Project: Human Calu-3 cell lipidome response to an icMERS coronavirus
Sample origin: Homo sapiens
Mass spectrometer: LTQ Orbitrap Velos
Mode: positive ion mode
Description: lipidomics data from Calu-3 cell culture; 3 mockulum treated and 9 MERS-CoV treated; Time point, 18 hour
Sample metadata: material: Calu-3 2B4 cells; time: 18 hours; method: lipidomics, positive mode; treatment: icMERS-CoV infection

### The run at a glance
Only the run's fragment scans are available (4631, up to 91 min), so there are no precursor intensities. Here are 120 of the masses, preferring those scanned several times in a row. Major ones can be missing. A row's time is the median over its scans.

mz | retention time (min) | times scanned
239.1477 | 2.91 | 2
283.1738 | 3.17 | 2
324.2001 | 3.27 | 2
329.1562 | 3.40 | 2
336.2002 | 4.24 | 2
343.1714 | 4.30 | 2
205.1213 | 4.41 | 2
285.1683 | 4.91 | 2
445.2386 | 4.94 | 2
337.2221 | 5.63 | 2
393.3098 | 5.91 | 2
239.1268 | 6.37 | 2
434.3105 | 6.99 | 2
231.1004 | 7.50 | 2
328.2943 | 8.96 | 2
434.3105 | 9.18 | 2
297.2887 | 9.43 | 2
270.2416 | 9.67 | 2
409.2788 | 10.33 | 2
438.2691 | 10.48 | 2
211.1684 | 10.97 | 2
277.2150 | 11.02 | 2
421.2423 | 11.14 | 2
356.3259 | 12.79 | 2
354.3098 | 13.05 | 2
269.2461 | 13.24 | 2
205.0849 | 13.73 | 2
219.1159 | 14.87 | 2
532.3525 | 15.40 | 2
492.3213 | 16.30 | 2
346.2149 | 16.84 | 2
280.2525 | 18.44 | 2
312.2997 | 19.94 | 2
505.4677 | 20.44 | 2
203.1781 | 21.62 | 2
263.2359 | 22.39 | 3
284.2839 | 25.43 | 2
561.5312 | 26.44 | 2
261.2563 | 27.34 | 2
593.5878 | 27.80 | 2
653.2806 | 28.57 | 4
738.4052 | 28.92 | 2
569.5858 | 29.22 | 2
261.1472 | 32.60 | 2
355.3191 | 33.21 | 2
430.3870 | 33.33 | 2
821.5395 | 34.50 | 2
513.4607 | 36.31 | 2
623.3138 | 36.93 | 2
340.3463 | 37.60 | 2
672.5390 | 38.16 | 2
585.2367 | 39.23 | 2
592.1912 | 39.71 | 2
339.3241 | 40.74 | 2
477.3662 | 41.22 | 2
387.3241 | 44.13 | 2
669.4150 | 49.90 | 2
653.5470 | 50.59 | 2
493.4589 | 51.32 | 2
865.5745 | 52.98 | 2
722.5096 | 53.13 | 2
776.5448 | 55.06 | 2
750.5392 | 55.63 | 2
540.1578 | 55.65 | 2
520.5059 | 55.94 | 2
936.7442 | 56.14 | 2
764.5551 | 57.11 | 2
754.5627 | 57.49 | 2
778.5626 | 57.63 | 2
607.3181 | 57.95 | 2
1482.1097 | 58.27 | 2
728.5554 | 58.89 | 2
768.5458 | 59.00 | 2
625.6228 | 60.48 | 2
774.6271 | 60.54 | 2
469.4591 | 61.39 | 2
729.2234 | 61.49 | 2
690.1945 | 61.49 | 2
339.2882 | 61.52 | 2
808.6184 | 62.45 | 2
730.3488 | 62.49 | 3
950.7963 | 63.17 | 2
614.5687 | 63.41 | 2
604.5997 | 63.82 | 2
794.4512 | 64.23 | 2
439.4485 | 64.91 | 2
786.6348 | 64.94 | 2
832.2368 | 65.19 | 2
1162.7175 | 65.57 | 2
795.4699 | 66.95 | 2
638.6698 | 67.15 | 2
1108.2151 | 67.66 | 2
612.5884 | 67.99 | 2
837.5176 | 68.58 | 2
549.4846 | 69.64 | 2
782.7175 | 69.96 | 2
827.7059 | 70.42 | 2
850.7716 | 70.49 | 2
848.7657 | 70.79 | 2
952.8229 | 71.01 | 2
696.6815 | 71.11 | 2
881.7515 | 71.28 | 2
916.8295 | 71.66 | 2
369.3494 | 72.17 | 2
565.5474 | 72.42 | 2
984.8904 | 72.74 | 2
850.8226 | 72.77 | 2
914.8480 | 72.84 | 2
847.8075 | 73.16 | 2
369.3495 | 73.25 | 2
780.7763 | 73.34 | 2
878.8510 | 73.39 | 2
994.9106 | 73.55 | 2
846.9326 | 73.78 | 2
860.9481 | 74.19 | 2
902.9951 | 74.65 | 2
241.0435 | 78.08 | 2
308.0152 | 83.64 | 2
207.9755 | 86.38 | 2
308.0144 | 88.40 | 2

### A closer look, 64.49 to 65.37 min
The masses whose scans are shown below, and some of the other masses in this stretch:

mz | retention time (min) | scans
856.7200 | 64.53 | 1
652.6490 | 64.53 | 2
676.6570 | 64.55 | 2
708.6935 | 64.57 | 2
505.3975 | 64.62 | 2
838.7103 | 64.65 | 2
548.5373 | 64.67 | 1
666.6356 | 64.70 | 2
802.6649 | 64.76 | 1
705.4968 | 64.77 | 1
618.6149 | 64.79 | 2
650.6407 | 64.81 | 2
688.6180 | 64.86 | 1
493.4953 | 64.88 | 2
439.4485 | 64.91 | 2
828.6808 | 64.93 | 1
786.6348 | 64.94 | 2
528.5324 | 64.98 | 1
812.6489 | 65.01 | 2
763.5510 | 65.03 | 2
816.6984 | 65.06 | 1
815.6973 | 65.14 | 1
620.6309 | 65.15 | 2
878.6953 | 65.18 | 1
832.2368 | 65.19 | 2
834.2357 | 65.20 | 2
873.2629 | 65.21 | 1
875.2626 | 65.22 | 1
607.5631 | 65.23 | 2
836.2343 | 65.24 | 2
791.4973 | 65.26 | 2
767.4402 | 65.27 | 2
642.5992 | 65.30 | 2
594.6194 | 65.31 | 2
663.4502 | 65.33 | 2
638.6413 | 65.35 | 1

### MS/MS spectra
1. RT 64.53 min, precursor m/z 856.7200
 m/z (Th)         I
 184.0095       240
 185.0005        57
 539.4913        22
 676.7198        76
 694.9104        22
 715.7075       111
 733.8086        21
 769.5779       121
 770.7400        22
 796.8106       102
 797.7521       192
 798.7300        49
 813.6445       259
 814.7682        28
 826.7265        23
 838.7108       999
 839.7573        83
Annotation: Tentative composition C50H98NO9+.

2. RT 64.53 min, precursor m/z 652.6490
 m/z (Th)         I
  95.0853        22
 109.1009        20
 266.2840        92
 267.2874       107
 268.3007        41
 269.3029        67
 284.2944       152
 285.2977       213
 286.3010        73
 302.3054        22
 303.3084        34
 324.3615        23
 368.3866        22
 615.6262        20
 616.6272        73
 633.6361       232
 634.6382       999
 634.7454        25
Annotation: Tentative composition C42H84NO3+. What was isolated is the M+2 isotope of that ion.

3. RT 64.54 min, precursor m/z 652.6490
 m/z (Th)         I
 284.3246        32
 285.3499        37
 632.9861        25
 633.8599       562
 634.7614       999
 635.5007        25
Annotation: Likely inorganic or metal-containing ion.

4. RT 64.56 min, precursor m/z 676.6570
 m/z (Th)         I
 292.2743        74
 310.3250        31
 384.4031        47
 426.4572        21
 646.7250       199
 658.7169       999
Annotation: Likely inorganic or metal-containing ion. A better scan would help confirm this.

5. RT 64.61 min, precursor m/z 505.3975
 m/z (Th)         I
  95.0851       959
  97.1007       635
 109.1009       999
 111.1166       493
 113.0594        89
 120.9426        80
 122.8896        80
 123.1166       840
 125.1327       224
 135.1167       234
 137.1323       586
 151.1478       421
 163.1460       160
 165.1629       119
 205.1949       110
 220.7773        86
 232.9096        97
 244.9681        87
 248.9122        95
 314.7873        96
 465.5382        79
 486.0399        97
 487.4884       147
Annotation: Tentative composition C30H53N2O4+. A better scan would help confirm this.

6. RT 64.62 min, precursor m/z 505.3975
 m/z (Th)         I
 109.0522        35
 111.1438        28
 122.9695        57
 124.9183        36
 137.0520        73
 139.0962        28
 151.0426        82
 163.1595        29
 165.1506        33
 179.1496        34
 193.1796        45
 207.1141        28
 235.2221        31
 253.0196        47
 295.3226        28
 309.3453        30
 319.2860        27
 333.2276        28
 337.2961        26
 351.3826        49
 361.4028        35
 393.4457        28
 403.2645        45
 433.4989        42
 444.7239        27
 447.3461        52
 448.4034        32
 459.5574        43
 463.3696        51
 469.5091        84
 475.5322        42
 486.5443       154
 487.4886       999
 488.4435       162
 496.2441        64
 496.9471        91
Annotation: Tentative composition C30H53N2O4+. A better scan would help confirm this.

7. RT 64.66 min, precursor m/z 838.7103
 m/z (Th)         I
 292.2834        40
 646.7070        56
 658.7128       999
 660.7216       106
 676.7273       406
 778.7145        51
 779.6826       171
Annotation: The ion is C50H96NO8+. A better scan would help confirm this.

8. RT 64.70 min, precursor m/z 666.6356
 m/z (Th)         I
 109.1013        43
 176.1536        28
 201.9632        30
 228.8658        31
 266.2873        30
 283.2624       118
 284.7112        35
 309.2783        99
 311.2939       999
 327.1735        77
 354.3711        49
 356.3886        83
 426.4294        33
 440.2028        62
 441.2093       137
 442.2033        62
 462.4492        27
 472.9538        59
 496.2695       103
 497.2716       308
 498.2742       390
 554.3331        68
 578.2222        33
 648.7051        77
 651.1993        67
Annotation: Tentative composition C42H84NO4+.

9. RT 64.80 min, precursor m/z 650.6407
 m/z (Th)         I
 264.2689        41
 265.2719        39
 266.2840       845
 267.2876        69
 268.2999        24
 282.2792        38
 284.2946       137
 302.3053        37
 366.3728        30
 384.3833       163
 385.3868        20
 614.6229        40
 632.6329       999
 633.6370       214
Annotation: A weak lead: Cer 42:1;O2, C42H83NO3, [M+H]+.

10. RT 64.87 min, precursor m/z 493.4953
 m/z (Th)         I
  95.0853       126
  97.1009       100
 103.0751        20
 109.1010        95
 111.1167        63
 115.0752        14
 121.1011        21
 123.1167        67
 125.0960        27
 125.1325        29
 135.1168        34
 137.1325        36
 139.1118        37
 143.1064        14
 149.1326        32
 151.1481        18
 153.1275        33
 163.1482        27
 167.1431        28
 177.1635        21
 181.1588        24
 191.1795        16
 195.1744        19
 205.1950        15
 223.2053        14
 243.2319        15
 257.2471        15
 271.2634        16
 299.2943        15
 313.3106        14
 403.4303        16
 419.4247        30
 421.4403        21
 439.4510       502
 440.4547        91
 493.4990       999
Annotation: Tentative composition C33H65O2+. A better scan would help confirm this.

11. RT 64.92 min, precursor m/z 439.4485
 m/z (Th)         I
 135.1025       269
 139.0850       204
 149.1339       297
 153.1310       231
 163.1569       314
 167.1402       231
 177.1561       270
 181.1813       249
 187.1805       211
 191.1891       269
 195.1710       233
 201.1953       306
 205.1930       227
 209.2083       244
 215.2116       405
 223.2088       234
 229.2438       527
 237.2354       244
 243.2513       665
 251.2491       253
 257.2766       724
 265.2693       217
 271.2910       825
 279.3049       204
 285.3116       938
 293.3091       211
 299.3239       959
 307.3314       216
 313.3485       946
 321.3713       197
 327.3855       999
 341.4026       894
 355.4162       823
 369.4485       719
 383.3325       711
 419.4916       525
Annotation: Tentative composition C29H59O2+. Some main peaks are unassigned, so the spectrum may be mixed.

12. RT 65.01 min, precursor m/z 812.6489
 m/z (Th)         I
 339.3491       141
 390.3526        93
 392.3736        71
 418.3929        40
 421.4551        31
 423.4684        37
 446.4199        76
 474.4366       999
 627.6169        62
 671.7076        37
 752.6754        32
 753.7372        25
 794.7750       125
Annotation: The ion is C47H91NO7P+. A better scan would help confirm this.

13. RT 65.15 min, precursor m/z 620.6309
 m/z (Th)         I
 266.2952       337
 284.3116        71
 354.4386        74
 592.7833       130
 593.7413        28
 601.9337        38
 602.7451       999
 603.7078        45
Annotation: The ion is C41H82NO2+. A better scan would help confirm this. Some main peaks are unassigned, so the spectrum may be mixed.

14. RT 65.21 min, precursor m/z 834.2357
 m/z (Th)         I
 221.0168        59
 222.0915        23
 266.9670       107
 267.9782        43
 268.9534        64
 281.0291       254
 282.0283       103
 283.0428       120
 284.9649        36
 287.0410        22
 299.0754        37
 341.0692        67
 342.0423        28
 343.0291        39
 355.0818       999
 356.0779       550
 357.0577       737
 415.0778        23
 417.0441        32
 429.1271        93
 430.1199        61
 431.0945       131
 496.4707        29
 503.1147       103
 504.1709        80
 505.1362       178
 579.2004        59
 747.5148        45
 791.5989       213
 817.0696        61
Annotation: Likely siloxane background ion. A better scan would help confirm this.

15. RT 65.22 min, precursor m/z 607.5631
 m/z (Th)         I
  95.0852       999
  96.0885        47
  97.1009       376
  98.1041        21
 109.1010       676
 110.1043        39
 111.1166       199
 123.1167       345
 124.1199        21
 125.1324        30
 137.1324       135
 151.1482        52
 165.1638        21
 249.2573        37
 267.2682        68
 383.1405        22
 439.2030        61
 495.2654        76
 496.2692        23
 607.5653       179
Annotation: The ion is C39H75O4+. Likely class: Glycerolipids.

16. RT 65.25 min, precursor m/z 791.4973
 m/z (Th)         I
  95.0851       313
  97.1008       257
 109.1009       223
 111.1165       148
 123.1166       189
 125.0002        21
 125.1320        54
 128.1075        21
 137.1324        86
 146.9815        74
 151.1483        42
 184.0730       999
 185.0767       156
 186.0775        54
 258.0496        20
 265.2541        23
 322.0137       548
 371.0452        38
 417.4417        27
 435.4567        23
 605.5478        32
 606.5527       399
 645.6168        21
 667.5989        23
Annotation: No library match. Formula: undetermined. By mass alone: 123.1166 C9H15+, 111.1165 C8H15+, 109.1009 C8H13+, 97.1008 C7H13+, 95.0851 C7H11+.

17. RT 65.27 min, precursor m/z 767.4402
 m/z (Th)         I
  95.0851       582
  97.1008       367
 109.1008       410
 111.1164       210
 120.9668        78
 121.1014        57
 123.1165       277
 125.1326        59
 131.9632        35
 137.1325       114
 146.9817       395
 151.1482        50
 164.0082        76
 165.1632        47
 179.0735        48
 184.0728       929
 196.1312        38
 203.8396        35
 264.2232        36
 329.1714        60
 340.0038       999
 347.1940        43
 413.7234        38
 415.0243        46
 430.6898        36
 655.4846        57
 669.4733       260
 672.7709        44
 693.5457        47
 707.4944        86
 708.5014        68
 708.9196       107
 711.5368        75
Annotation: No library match. Formula: undetermined. By mass alone: 123.1165 C9H15+, 111.1164 C8H15+, 109.1008 C8H13+, 97.1008 C7H13+, 95.0851 C7H11+.

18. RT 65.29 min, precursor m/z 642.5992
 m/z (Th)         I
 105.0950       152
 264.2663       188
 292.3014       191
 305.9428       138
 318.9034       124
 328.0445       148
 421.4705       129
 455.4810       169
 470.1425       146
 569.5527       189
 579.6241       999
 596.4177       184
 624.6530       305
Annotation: Tentative composition C39H80NO5+. A better scan would help confirm this.

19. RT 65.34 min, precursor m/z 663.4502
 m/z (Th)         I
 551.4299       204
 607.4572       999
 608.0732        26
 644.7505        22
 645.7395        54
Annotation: The ion is C42H64O4P+. A better scan would help confirm this. Some main peaks are unassigned, so the spectrum may be mixed.

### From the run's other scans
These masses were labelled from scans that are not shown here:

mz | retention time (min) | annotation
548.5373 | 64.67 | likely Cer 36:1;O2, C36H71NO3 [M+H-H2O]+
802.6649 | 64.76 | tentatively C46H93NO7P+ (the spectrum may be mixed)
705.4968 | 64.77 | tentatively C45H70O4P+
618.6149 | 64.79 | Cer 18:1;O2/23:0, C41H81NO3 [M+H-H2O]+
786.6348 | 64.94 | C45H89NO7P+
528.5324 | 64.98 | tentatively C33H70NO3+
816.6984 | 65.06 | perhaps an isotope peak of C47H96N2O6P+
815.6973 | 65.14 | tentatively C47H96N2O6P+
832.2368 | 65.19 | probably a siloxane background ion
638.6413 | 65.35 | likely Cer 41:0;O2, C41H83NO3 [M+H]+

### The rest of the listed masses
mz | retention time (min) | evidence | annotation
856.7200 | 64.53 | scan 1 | tentatively C50H98NO9+
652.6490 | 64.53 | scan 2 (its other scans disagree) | perhaps an isotope peak of C42H84NO3+
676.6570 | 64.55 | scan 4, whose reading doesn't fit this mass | unlabelled
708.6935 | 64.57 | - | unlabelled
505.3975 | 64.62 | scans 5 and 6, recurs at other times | tentatively C30H53N2O4+ (perhaps background, or a peak's tail)
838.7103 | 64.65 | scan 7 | probably C50H96NO8+
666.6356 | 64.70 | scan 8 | tentatively C42H84NO4+
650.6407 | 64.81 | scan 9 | tentatively Cer 42:1;O2, C42H83NO3 [M+H]+
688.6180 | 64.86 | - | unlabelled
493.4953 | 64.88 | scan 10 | tentatively C33H65O2+
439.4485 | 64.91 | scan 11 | tentatively C29H59O2+ (the spectrum may be mixed)
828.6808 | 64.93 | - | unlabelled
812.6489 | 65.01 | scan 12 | probably C47H91NO7P+
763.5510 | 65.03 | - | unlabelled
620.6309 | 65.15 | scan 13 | probably C41H82NO2+ (the spectrum may be mixed)
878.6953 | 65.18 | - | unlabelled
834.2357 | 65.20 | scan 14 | probably a siloxane background ion
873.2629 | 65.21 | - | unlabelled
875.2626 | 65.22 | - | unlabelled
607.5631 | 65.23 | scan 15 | C39H75O4+
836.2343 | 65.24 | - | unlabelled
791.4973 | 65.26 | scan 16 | unlabelled
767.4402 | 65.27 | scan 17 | unlabelled
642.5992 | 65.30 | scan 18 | tentatively C39H80NO5+
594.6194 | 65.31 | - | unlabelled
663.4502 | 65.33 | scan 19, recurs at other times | probably C42H64O4P+ (the spectrum may be mixed) (perhaps background, or a peak's tail)